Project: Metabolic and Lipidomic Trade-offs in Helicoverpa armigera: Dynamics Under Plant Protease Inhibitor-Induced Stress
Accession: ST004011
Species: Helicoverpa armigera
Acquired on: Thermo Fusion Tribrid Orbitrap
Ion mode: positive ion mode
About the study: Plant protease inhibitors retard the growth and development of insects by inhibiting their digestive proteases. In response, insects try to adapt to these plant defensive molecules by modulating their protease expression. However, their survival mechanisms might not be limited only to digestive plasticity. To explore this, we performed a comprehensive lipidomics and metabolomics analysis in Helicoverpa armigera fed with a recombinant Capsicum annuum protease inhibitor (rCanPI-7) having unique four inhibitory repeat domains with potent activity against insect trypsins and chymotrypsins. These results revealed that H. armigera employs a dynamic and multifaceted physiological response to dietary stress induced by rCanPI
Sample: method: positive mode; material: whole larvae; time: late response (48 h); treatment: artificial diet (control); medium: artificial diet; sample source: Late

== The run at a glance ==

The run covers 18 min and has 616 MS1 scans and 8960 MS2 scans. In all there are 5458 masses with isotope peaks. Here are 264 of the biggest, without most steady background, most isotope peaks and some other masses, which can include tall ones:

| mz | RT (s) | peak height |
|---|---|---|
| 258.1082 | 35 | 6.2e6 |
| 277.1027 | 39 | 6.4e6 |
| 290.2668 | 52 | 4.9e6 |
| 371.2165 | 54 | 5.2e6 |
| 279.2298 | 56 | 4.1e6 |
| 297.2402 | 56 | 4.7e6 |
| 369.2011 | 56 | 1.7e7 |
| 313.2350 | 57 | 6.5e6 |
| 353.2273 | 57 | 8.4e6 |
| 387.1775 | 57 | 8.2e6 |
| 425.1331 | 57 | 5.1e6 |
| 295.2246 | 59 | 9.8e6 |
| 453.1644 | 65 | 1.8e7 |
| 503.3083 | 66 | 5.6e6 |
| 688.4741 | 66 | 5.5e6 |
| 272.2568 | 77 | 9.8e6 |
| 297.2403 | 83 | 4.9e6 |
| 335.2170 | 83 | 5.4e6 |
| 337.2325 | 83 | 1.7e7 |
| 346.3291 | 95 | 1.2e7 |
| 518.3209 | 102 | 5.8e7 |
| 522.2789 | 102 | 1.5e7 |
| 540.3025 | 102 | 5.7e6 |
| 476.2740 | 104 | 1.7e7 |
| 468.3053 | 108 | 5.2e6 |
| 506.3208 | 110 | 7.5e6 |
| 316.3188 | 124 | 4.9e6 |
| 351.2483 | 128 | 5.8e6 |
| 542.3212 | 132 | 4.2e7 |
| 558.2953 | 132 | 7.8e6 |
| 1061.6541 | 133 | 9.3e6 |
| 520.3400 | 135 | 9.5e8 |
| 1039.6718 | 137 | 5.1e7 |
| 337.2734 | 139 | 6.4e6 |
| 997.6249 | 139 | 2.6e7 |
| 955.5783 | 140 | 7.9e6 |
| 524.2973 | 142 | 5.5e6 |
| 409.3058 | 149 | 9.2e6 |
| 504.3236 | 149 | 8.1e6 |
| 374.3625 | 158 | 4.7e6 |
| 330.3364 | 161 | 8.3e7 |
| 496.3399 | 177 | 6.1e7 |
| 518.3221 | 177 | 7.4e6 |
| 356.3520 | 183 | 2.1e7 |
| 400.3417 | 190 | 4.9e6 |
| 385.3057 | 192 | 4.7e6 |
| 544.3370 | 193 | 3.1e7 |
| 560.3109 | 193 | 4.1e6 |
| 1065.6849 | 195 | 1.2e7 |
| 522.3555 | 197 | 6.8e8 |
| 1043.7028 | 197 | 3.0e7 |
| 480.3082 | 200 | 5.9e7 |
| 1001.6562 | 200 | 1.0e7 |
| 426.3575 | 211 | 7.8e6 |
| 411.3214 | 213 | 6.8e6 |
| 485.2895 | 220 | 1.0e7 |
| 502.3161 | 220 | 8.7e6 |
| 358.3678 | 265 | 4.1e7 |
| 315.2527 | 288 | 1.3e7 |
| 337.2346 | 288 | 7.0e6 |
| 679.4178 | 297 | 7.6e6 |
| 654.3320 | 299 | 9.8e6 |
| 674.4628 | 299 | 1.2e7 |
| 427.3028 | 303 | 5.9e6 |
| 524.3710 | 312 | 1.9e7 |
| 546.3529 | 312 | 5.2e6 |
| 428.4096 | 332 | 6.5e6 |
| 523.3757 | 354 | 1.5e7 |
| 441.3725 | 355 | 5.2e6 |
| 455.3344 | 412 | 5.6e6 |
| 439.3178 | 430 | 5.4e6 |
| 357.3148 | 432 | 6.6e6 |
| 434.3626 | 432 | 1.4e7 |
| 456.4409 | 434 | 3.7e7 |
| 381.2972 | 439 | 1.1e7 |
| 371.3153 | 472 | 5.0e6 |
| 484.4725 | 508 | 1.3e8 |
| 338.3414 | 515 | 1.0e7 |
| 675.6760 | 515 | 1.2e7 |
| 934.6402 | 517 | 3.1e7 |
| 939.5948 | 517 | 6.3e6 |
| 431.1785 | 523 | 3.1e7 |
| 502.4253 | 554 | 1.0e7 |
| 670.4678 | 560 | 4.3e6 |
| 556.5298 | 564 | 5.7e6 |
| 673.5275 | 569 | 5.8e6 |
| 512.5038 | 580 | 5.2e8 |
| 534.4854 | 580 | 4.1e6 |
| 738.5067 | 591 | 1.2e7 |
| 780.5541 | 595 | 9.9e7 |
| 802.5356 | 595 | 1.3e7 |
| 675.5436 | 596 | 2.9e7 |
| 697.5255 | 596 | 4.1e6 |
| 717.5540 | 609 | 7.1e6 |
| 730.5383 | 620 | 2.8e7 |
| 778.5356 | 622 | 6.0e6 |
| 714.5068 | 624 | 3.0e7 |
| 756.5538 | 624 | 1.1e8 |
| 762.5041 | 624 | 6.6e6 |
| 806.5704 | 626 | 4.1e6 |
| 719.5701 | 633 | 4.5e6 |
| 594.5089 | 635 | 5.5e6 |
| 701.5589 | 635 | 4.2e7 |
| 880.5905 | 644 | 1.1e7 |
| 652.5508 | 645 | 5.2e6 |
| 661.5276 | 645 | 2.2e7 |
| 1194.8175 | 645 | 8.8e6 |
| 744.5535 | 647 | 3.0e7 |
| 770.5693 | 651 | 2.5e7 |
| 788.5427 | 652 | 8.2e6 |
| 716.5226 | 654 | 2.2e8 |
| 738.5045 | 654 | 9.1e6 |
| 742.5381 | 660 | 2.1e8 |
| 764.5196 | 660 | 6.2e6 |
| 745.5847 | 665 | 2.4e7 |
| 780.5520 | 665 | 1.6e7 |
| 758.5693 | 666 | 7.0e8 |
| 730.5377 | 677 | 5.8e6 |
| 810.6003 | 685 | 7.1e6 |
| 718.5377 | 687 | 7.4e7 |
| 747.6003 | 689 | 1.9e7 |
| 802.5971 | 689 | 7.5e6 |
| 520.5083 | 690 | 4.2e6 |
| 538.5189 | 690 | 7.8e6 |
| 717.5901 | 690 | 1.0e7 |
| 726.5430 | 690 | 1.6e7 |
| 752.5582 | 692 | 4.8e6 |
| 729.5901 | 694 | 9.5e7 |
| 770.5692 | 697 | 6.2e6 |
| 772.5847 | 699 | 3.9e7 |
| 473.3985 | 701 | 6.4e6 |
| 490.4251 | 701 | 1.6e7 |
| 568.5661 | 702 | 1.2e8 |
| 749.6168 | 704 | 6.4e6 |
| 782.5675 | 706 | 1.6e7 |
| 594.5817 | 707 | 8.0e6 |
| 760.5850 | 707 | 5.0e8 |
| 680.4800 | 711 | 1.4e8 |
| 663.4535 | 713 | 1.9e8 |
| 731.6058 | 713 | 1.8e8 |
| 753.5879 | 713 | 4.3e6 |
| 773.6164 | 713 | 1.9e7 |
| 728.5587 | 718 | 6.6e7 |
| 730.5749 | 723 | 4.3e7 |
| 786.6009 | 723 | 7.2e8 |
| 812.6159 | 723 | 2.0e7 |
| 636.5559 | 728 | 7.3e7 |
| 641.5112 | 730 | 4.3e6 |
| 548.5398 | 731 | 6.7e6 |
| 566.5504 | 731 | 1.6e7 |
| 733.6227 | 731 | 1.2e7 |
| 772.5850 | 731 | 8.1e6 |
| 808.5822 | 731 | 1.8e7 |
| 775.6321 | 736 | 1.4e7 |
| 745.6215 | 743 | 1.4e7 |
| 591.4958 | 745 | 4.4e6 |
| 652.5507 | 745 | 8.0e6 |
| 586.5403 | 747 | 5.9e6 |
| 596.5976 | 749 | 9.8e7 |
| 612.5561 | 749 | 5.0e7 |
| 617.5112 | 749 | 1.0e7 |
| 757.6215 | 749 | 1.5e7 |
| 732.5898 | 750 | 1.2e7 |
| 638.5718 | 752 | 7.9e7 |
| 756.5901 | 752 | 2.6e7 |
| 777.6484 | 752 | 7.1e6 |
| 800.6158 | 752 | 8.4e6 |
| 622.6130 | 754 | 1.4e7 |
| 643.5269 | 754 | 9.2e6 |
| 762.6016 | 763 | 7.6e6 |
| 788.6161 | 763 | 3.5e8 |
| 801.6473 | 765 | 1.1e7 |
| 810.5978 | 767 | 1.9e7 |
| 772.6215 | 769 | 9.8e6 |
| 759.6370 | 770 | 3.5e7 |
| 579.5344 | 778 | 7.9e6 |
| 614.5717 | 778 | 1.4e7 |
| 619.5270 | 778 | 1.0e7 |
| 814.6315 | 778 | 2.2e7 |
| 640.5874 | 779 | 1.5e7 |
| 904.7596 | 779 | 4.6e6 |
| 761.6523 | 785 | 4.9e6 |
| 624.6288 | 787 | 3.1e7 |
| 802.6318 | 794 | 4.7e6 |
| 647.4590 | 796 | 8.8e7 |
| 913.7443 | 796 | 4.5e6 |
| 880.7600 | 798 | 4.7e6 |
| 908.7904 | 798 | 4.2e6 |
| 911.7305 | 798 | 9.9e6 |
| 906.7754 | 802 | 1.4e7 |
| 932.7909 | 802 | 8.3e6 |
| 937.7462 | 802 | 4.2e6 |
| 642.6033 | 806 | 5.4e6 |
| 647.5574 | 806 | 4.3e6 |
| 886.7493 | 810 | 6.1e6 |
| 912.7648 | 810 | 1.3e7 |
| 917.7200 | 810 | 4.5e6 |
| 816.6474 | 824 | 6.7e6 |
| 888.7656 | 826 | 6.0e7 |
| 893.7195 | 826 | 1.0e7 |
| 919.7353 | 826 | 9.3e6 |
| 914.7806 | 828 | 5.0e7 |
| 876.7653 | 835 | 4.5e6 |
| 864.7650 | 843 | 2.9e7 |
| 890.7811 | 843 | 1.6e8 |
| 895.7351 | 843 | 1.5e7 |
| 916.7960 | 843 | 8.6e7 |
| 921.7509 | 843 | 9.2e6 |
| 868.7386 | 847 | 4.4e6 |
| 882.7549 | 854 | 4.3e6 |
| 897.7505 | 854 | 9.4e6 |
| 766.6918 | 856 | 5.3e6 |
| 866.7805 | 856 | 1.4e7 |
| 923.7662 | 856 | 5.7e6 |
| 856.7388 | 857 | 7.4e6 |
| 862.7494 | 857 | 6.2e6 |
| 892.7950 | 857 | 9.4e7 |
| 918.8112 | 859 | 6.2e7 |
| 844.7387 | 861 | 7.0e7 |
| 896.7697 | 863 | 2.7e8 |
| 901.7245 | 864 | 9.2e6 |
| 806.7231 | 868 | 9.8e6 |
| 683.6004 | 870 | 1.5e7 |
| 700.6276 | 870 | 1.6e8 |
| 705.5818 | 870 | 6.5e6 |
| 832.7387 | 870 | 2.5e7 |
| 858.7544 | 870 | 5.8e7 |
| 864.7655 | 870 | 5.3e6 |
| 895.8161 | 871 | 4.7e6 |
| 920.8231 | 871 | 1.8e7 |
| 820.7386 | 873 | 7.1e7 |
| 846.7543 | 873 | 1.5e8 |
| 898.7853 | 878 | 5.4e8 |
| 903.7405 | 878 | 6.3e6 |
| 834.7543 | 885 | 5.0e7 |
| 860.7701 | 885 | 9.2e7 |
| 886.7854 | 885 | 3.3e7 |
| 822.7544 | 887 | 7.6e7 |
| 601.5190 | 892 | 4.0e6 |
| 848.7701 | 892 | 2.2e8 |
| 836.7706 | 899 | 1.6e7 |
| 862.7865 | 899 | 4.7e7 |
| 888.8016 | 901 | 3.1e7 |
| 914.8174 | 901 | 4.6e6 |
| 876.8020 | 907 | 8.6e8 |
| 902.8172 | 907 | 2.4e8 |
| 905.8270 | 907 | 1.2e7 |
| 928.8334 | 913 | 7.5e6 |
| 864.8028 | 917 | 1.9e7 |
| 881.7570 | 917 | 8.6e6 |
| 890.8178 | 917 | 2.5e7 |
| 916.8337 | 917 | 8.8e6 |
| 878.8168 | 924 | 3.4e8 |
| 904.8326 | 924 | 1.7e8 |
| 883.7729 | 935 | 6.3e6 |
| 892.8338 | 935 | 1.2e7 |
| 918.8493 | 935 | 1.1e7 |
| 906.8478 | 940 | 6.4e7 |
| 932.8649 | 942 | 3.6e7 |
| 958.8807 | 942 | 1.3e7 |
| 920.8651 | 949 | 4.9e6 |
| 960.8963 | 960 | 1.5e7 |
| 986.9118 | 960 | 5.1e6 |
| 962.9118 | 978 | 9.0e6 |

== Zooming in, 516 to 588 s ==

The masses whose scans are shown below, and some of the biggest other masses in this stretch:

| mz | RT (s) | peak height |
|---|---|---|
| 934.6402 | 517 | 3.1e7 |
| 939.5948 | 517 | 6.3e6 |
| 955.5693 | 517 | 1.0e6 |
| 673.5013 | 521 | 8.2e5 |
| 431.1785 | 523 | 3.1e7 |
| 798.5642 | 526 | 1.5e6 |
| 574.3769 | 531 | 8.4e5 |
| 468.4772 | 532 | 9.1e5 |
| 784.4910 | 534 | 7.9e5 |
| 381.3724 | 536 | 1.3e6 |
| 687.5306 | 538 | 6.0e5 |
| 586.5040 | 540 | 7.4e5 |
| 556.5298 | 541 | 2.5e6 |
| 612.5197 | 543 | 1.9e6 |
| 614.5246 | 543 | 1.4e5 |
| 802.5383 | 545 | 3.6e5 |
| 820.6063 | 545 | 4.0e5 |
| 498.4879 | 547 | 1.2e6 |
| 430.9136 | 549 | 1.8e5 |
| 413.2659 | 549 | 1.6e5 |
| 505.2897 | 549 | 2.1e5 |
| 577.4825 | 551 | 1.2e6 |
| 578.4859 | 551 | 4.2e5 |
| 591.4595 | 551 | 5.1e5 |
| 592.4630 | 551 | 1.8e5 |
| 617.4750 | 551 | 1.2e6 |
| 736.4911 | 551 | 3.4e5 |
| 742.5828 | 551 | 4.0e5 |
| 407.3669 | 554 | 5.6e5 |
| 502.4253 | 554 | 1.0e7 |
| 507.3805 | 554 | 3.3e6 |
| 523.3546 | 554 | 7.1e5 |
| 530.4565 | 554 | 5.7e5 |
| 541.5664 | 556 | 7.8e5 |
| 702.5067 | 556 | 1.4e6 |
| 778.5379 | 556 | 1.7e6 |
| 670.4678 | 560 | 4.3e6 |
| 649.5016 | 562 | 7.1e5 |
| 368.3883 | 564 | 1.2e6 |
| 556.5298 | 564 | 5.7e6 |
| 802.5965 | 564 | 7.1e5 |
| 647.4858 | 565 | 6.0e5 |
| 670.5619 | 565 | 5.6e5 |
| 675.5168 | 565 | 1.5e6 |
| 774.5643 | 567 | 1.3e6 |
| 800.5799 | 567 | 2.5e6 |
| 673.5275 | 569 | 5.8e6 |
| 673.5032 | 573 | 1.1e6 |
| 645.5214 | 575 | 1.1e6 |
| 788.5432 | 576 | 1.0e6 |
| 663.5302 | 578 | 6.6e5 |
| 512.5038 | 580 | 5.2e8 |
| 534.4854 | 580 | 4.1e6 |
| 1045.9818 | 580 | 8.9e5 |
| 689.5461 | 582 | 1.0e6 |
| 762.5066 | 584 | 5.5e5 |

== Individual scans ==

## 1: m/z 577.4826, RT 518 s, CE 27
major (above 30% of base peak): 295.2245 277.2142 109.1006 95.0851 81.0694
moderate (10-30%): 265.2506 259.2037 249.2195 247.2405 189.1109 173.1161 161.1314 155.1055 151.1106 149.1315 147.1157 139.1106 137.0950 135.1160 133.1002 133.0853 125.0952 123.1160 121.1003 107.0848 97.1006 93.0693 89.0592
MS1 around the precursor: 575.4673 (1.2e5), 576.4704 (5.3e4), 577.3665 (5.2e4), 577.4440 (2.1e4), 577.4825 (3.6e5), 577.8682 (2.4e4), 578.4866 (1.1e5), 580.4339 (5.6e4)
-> Ion formula probably C36H65O5+. (p = 0.88).
Annotated peaks:
  81.0694 = C6H9+
  93.0693 = C7H9+
  95.0851 = C7H11+
  97.1006 = C7H13+
  107.0848 = C8H11+
  109.1006 = C8H13+
  121.1003 = C9H13+
  123.1160 = C9H15+
  125.0952 = C8H13O+
  133.1002 = C10H13+
  135.1160 = C10H15+
  137.0950 = C9H13O+
  139.1106 = C9H15O+
  147.1157 = C11H15+
  149.1315 = C11H17+
  151.1106 = C10H15O+
  155.1055 = C9H15O2+
  161.1314 = C12H17+
  173.1161 = C9H17O3+
  189.1109 = C9H17O4+
  247.2405 = C18H31+
  249.2195 = C17H29O+
  259.2037 = C18H27O+
  265.2506 = C18H33O+
  277.2142 = C18H29O2+
  295.2245 = C18H31O3+

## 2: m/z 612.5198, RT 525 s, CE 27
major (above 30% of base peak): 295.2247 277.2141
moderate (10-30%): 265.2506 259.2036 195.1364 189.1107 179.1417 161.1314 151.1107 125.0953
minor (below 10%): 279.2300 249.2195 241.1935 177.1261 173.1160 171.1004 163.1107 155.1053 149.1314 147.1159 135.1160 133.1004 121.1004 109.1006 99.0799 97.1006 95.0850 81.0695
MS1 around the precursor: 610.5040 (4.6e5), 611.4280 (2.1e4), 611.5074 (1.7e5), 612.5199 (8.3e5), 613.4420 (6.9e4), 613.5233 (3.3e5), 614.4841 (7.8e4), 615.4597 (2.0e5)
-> Ion C36H70NO6+, likely [M+NH4]+ of C36H66O6; structure open. (p = 0.88).
Annotated peaks:
  81.0695 = C6H9+
  95.0850 = C7H11+
  97.1006 = C7H13+
  99.0799 = C6H11O+
  109.1006 = C8H13+
  121.1004 = C9H13+
  125.0953 = C8H13O+
  135.1160 = C10H15+
  149.1314 = C11H17+
  151.1107 = C10H15O+
  155.1053 = C9H15O2+
  161.1314 = C12H17+
  163.1107 = C11H15O+
  171.1004 = C9H15O3+
  173.1160 = C9H17O3+
  177.1261 = C12H17O+
  179.1417 = C12H19O+
  189.1107 = C9H17O4+
  195.1364 = C12H19O2+
  241.1935 = C18H25+
  249.2195 = C17H29O+
  259.2036 = C18H27O+
  265.2506 = C18H33O+
  277.2141 = C18H29O2+
  279.2300 = C18H31O2+
  295.2247 = C18H31O3+

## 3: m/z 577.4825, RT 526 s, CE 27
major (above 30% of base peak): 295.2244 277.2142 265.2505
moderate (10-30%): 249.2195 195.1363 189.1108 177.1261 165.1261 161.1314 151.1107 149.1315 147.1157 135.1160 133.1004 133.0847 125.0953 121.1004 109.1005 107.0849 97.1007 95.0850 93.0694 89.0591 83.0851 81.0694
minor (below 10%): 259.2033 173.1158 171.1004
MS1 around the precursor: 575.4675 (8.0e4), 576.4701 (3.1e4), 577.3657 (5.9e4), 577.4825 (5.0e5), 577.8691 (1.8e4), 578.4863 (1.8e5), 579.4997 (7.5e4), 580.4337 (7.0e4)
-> Ion formula probably C36H65O5+. (p = 0.63).
Annotated peaks:
  81.0694 = C6H9+
  83.0851 = C6H11+
  93.0694 = C7H9+
  95.0850 = C7H11+
  97.1007 = C7H13+
  107.0849 = C8H11+
  109.1005 = C8H13+
  121.1004 = C9H13+
  125.0953 = C8H13O+
  133.1004 = C10H13+
  135.1160 = C10H15+
  147.1157 = C11H15+
  149.1315 = C11H17+
  151.1107 = C10H15O+
  161.1314 = C12H17+
  165.1261 = C11H17O+
  171.1004 = C9H15O3+
  173.1158 = C9H17O3+
  177.1261 = C12H17O+
  189.1108 = C9H17O4+
  195.1363 = C12H19O2+
  249.2195 = C17H29O+
  259.2033 = C18H27O+
  265.2505 = C18H33O+
  277.2142 = C18H29O2+
  295.2244 = C18H31O3+

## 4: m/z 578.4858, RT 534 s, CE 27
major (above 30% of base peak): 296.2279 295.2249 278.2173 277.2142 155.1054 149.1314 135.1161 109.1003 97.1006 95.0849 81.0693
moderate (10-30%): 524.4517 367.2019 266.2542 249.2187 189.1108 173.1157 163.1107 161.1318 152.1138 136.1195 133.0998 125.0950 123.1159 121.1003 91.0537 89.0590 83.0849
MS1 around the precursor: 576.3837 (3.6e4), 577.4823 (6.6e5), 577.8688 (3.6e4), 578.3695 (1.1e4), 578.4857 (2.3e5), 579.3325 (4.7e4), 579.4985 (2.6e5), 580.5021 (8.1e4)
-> Ion formula probably C36H65O5+. What was isolated is the M+1 isotope of that ion. (p = 0.81)

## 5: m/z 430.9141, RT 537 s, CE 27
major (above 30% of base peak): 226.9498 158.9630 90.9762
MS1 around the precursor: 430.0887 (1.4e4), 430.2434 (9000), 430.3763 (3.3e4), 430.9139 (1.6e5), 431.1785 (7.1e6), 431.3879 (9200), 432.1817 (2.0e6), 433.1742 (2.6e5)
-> Reads as salt cluster ion. (p = 0.84) The spectrum may be mixed.

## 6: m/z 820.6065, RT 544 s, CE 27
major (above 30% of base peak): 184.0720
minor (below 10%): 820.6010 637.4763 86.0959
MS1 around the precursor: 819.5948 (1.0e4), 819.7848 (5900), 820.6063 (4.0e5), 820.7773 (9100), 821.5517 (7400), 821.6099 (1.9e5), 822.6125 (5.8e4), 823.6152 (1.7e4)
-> Ion formula probably C44H87NO10P+. Another ion of the same compound would help confirm this. (p = 0.75).
Annotated peaks:
  184.0720 = C5H15NO4P+
  820.6010 = precursor

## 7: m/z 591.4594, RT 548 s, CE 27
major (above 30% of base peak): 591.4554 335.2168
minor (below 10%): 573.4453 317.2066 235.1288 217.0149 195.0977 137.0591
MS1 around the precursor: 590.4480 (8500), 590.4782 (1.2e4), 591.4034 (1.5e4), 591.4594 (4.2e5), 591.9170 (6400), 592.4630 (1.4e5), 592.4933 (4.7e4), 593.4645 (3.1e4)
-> Ion C34H64NaO6+, likely [M+Na]+ of C34H64O6; structure open. Another ion of the same compound would help confirm this. (p = 0.85).
Annotated peaks:
  137.0591 = C8H9O2+
  195.0977 = C9H16NaO3+
  235.1288 = C12H20NaO3+
  335.2168 = C18H32NaO4+
  573.4453 = C34H62NaO5+ loss of H2O
  591.4554 = precursor

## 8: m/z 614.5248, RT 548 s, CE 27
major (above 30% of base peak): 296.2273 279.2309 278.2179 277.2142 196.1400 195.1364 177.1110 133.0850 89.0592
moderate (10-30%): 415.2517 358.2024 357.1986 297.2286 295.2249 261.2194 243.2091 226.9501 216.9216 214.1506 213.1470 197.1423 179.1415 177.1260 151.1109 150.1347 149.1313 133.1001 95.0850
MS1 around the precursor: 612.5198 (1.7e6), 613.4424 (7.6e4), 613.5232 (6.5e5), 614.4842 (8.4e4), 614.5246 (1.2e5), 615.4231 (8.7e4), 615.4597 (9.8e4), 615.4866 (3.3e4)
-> Ion formula probably C36H70NO6+. What was isolated is the M+2 isotope of that ion. (p = 0.65) The spectrum may be mixed.

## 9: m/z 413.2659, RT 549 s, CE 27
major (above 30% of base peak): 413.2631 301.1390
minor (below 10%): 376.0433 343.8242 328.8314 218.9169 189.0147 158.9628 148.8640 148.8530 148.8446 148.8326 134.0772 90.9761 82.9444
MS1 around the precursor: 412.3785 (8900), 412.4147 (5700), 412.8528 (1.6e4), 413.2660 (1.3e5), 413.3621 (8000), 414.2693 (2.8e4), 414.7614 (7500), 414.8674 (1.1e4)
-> Tentatively Diisooctyl phthalate, CC(C)CCCCCOC(=O)c1ccccc1C(=O)OCCCCCC(C)C or a related isomer (C24H38O4, [M+Na]+). (p = 0.56).
Annotated peaks:
  189.0147 = C8H6NaO4+
  301.1390 = C16H22NaO4+ loss of C8H16
  413.2631 = precursor

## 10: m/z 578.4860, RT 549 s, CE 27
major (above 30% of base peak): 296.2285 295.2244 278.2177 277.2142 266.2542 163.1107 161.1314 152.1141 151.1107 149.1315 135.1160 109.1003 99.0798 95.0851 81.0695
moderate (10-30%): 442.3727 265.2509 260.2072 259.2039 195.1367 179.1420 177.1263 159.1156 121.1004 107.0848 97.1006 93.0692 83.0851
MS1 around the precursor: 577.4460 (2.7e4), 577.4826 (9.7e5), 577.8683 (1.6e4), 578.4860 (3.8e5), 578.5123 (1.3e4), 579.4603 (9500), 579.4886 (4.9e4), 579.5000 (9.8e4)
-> Ion formula probably C36H65O5+. What was isolated is the M+1 isotope of that ion. (p = 0.86)

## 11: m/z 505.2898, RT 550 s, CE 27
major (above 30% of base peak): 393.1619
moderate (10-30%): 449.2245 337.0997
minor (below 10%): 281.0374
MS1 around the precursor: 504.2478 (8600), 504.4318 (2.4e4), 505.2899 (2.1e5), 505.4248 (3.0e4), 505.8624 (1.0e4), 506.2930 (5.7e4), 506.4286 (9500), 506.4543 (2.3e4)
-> Ion formula probably C29H46O3PS+. (p = 0.73).
Annotated peaks:
  337.0997 = C17H22O3PS+ loss of C12H24
  393.1619 = C21H30O3PS+ loss of C8H16
  449.2245 = C25H38O3PS+ loss of C4H8
Ranked candidates for C29H45O3PS [M+H]+:
  16% CSP(=O)(Oc1ccc(C(C)(C)C)cc1C(C)(C)C)Oc1ccc(C(C)(C)C)cc1C(C)(C)C (in silico)
  84% other

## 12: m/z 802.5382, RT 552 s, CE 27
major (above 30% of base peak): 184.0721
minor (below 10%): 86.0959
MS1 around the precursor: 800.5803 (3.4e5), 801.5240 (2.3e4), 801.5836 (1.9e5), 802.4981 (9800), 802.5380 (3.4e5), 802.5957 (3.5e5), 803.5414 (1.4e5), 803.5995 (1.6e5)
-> Ion C46H77NO8P+, likely [M+H]+ of C46H76NO8P; structure open. (p = 0.85) The spectrum may be mixed.
Annotated peaks:
  184.0721 = C5H15NO4P+

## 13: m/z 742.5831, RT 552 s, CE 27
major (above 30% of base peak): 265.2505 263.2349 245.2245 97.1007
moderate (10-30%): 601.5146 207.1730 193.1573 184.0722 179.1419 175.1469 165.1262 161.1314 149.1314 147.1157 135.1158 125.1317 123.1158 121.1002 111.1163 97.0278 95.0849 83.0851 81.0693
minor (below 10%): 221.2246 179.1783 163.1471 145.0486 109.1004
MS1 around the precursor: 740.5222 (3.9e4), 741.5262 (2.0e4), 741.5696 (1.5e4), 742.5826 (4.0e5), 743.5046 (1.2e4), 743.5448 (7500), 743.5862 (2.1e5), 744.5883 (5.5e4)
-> Ion formula probably C42H80NO9+. (p = 0.51).
Annotated peaks:
  81.0693 = C6H9+
  83.0851 = C6H11+
  95.0849 = C7H11+
  97.0278 = C5H5O2+
  97.1007 = C7H13+
  109.1004 = C8H13+
  111.1163 = C8H15+
  121.1002 = C9H13+
  123.1158 = C9H15+
  125.1317 = C9H17+
  135.1158 = C10H15+
  145.0486 = C6H9O4+
  147.1157 = C11H15+
  149.1314 = C11H17+
  161.1314 = C12H17+
  163.1471 = C12H19+
  165.1262 = C11H17O+
  175.1469 = C13H19+
  179.1419 = C12H19O+
  179.1783 = C13H23+
  193.1573 = C13H21O+
  207.1730 = C14H23O+
  221.2246 = C16H29+
  245.2245 = C18H29+
  263.2349 = C18H31O+
  265.2505 = C18H33O+
  601.5146 = C39H69O4+

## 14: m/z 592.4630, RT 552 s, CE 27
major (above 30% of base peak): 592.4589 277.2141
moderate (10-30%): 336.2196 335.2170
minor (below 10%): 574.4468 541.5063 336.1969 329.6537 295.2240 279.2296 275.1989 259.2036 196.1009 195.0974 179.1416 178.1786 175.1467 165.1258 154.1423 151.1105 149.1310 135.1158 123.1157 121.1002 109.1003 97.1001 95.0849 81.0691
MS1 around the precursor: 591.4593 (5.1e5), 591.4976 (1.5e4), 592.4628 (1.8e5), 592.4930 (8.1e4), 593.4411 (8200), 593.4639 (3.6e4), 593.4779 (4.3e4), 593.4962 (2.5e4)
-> Low-mass fragments fit 149.1310 C11H17+, 135.1158 C10H15+, 95.0849 C7H11+.

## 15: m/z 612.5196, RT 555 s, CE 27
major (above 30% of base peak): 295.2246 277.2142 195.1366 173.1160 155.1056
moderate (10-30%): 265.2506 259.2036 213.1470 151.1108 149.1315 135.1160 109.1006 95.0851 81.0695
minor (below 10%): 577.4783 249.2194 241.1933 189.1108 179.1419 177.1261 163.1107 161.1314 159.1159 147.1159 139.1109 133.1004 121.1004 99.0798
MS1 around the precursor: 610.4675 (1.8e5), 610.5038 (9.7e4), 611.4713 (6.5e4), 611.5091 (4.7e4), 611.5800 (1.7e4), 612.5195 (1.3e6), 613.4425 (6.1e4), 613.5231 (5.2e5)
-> Ion C36H70NO6+, likely [M+NH4]+ of C36H66O6; structure open. (p = 0.75).
Annotated peaks:
  81.0695 = C6H9+
  95.0851 = C7H11+
  99.0798 = C6H11O+
  109.1006 = C8H13+
  121.1004 = C9H13+
  133.1004 = C10H13+
  135.1160 = C10H15+
  139.1109 = C9H15O+
  147.1159 = C11H15+
  149.1315 = C11H17+
  151.1108 = C10H15O+
  155.1056 = C9H15O2+
  159.1159 = C12H15+
  161.1314 = C12H17+
  163.1107 = C11H15O+
  173.1160 = C9H17O3+
  177.1261 = C12H17O+
  179.1419 = C12H19O+
  189.1108 = C9H17O4+
  195.1366 = C12H19O2+
  213.1470 = C12H21O3+
  241.1933 = C18H25+
  249.2194 = C17H29O+
  259.2036 = C18H27O+
  265.2506 = C18H33O+
  277.2142 = C18H29O2+
  295.2246 = C18H31O3+
  577.4783 = C36H65O5+ loss of H2O + NH3

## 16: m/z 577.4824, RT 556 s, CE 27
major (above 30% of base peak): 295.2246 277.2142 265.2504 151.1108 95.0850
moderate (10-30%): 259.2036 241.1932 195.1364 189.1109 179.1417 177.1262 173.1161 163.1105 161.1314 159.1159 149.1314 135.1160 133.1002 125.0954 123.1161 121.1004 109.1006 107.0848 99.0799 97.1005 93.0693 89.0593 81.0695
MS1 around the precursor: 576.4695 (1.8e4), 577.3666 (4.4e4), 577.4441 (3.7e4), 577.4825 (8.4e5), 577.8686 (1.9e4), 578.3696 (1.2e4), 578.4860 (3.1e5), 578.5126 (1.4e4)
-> Ion formula probably C36H65O5+. (p = 0.63).
Annotated peaks:
  81.0695 = C6H9+
  93.0693 = C7H9+
  95.0850 = C7H11+
  97.1005 = C7H13+
  99.0799 = C6H11O+
  107.0848 = C8H11+
  109.1006 = C8H13+
  121.1004 = C9H13+
  123.1161 = C9H15+
  125.0954 = C8H13O+
  133.1002 = C10H13+
  135.1160 = C10H15+
  149.1314 = C11H17+
  151.1108 = C10H15O+
  159.1159 = C12H15+
  161.1314 = C12H17+
  163.1105 = C11H15O+
  173.1161 = C9H17O3+
  177.1262 = C12H17O+
  179.1417 = C12H19O+
  189.1109 = C9H17O4+
  195.1364 = C12H19O2+
  241.1932 = C18H25+
  259.2036 = C18H27O+
  265.2504 = C18H33O+
  277.2142 = C18H29O2+
  295.2246 = C18H31O3+

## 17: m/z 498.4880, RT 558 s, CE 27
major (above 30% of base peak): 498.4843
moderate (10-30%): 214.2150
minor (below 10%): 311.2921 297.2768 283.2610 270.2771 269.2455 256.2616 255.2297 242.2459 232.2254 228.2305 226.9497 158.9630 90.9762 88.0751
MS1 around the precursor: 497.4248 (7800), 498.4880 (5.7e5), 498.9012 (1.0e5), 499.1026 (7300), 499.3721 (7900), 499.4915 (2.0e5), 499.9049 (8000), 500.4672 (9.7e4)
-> Ion formula probably C31H64NO3+. (p = 0.62).
Annotated peaks:
  88.0751 = C4H10NO+
  214.2150 = C13H28NO+
  228.2305 = C14H30NO+
  232.2254 = C13H30NO2+
  242.2459 = C15H32NO+
  255.2297 = C16H31O2+
  256.2616 = C16H34NO+
  269.2455 = C17H33O2+
  270.2771 = C17H36NO+
  283.2610 = C18H35O2+
  297.2768 = C19H37O2+
  311.2921 = C20H39O2+ loss of C11H25NO
  498.4843 = precursor

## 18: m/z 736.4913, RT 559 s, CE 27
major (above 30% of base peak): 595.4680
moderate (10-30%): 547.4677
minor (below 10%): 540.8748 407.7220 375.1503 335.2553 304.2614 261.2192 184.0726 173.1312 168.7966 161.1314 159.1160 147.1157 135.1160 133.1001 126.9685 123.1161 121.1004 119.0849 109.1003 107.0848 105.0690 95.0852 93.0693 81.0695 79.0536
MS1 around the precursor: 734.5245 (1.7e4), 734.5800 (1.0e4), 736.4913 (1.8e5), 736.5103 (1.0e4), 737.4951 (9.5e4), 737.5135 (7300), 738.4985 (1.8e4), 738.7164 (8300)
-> [M+H]+ of PE 36:6, C41H70NO8P (rule-based lipid annotation).
Annotated peaks:
  81.0695 = C6H9+
  93.0693 = C7H9+
  95.0852 = C7H11+
  107.0848 = C8H11+
  121.1004 = C9H13+
  133.1001 = C10H13+
  261.2192 = C18H29O+
  547.4677 = C35H63O4+ loss of C6H8NO4P
  595.4680 = C39H63O4+ loss of C2H8NO4P

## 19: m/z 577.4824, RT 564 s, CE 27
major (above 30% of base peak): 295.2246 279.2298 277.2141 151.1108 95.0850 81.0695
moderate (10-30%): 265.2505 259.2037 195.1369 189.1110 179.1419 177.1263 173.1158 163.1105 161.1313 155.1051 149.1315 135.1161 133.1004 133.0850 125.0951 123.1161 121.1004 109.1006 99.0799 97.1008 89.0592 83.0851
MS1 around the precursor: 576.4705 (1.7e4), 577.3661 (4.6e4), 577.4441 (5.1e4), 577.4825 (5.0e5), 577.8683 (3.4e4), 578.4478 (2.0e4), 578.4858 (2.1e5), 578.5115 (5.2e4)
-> Ion formula probably C36H65O5+. (p = 0.59).
Annotated peaks:
  81.0695 = C6H9+
  83.0851 = C6H11+
  95.0850 = C7H11+
  97.1008 = C7H13+
  99.0799 = C6H11O+
  109.1006 = C8H13+
  121.1004 = C9H13+
  123.1161 = C9H15+
  125.0951 = C8H13O+
  133.1004 = C10H13+
  135.1161 = C10H15+
  149.1315 = C11H17+
  151.1108 = C10H15O+
  155.1051 = C9H15O2+
  161.1313 = C12H17+
  163.1105 = C11H15O+
  173.1158 = C9H17O3+
  177.1263 = C12H17O+
  179.1419 = C12H19O+
  189.1110 = C9H17O4+
  195.1369 = C12H19O2+
  259.2037 = C18H27O+
  265.2505 = C18H33O+
  277.2141 = C18H29O2+
  279.2298 = C18H31O2+
  295.2246 = C18H31O3+

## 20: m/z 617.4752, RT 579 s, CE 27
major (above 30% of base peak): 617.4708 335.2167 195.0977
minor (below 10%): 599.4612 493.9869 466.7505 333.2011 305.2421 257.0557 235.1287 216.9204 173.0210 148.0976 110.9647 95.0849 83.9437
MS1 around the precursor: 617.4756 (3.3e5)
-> Ion C36H66NaO6+, likely [M+Na]+ of C36H66O6; structure open. (p = 0.86).
Annotated peaks:
  195.0977 = C9H16NaO3+
  235.1287 = C12H20NaO3+
  333.2011 = C18H30NaO4+
  335.2167 = C18H32NaO4+
  599.4612 = C36H64NaO5+ loss of H2O
  617.4708 = precursor

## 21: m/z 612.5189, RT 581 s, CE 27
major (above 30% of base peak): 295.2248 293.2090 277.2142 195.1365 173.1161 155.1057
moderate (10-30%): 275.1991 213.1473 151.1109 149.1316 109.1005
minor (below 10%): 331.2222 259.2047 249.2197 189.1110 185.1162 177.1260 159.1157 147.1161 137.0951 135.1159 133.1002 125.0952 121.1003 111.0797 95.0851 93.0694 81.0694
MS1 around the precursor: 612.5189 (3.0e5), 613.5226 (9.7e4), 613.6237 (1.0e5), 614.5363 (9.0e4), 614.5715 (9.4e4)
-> Ion C36H70NO6+, likely [M+NH4]+ of C36H66O6; structure open. (p = 0.73).
Annotated peaks:
  81.0694 = C6H9+
  93.0694 = C7H9+
  95.0851 = C7H11+
  109.1005 = C8H13+
  111.0797 = C7H11O+
  121.1003 = C9H13+
  125.0952 = C8H13O+
  133.1002 = C10H13+
  135.1159 = C10H15+
  137.0951 = C9H13O+
  147.1161 = C11H15+
  149.1316 = C11H17+
  151.1109 = C10H15O+
  155.1057 = C9H15O2+
  159.1157 = C12H15+
  173.1161 = C9H17O3+
  177.1260 = C12H17O+
  185.1162 = C10H17O3+
  189.1110 = C9H17O4+
  195.1365 = C12H19O2+
  213.1473 = C12H21O3+
  249.2197 = C17H29O+
  259.2047 = C18H27O+
  275.1991 = C18H27O2+
  277.2142 = C18H29O2+
  293.2090 = C18H29O3+
  295.2248 = C18H31O3+

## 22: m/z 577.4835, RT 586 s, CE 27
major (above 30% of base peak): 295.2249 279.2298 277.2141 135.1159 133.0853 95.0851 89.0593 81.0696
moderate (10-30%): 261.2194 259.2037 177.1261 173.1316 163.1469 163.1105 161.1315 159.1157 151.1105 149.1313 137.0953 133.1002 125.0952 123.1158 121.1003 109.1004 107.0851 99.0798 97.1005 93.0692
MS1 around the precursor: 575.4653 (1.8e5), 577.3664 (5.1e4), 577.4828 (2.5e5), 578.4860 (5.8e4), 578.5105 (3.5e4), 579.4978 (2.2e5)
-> Ion formula probably C36H65O5+. (p = 0.88).
Annotated peaks:
  81.0696 = C6H9+
  93.0692 = C7H9+
  95.0851 = C7H11+
  97.1005 = C7H13+
  99.0798 = C6H11O+
  107.0851 = C8H11+
  109.1004 = C8H13+
  121.1003 = C9H13+
  123.1158 = C9H15+
  125.0952 = C8H13O+
  133.1002 = C10H13+
  135.1159 = C10H15+
  137.0953 = C9H13O+
  149.1313 = C11H17+
  151.1105 = C10H15O+
  159.1157 = C12H15+
  161.1315 = C12H17+
  163.1105 = C11H15O+
  163.1469 = C12H19+
  173.1316 = C13H17+
  177.1261 = C12H17O+
  259.2037 = C18H27O+
  261.2194 = C18H29O+
  277.2141 = C18H29O2+
  279.2298 = C18H31O2+
  295.2249 = C18H31O3+

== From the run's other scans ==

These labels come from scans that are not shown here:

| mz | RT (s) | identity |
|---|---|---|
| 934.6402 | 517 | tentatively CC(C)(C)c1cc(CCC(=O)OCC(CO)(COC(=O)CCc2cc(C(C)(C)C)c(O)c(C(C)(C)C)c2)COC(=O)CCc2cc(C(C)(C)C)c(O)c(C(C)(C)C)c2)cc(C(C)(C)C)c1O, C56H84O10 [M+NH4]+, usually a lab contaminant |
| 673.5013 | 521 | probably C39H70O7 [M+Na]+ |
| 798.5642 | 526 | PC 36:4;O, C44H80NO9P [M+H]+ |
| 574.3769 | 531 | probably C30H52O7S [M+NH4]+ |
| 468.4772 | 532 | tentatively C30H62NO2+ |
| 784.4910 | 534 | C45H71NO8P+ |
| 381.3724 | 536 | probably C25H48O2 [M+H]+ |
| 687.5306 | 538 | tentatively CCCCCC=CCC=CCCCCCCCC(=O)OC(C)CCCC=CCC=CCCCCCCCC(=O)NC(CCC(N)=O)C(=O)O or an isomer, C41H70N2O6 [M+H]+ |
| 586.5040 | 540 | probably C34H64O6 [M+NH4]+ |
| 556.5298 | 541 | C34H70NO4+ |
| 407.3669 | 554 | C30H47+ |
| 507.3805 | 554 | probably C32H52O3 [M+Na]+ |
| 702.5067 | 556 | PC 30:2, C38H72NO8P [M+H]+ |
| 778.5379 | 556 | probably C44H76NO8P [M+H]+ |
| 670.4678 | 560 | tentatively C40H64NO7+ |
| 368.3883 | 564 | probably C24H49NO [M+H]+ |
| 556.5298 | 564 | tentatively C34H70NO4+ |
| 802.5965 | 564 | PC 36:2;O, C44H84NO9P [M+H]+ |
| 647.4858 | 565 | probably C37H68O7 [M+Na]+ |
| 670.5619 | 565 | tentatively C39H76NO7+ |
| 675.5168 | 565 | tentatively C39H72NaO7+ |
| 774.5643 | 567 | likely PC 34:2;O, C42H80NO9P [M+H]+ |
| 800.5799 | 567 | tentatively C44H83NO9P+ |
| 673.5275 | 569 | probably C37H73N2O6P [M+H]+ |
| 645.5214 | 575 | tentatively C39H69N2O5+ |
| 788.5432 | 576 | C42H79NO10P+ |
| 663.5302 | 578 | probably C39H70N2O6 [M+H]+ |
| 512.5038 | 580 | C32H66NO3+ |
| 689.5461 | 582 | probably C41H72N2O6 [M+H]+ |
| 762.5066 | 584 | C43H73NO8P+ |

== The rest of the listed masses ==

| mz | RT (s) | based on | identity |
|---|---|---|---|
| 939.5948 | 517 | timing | probably [M+Na]+ of the molecule that gives 934.6402 (C56H84O10), usually a lab contaminant |
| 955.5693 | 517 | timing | probably [M+K]+ of the molecule that gives 934.6402 (C56H84O10), usually a lab contaminant |
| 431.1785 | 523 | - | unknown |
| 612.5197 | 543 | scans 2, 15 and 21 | probably C36H66O6 [M+NH4]+ |
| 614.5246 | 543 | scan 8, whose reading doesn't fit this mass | unknown |
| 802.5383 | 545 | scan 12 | probably C46H76NO8P [M+H]+ (the spectrum may be mixed) |
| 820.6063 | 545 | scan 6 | tentatively C44H87NO10P+ |
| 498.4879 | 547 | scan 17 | tentatively C31H64NO3+ |
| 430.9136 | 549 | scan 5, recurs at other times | probably a salt cluster ion (perhaps background, or a peak's tail) |
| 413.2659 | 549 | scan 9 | tentatively Diisooctyl phthalate or an isomer, C24H38O4 [M+Na]+, usually a lab contaminant |
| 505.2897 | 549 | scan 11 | tentatively C29H46O3PS+ |
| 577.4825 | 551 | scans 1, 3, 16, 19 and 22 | tentatively C36H65O5+ |
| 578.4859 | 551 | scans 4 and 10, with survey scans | probably an isotope peak of 577.4825 |
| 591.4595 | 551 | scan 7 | probably C34H64O6 [M+Na]+ |
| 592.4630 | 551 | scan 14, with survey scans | probably an isotope peak of 591.4595 |
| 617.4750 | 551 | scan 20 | probably C36H66O6 [M+Na]+ |
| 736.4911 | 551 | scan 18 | PE 36:6, C41H70NO8P [M+H]+ |
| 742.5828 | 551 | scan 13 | tentatively C42H80NO9+ |
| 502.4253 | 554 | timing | probably [M+NH4]+ of the molecule that gives 507.3805 (C32H52O3) |
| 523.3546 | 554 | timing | probably [M+K]+ of the molecule that gives 507.3805 (C32H52O3) |
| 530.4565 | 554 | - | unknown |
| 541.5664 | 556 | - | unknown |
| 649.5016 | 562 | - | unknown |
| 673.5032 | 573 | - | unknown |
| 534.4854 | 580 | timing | probably [M+Na]+ of the molecule that gives 512.5038 (C32H65NO3) |
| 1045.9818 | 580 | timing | probably [2M+Na]+ of the molecule that gives 512.5038 (C32H65NO3) |

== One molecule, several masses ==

- At 517 s, 3 masses probably come from one molecule, tentatively CC(C)(C)c1cc(CCC(=O)OCC(CO)(COC(=O)CCc2cc(C(C)(C)C)c(O)c(C(C)(C)C)c2)COC(=O)CCc2cc(C(C)(C)C)c(O)c(C(C)(C)C)c2)cc(C(C)(C)C)c1O (C56H84O10), usually a lab contaminant: 934.6402 [M+NH4]+, 939.5948 [M+Na]+ and 955.5693 [M+K]+.
- At 554 s, 3 masses probably come from one molecule, C32H52O3: 507.3805 [M+Na]+, 502.4253 [M+NH4]+ and 523.3546 [M+K]+.
- At 580 s, 3 masses probably come from one molecule, C32H65NO3: 512.5038 [M+H]+, 534.4854 [M+Na]+ and 1045.9818 [2M+Na]+.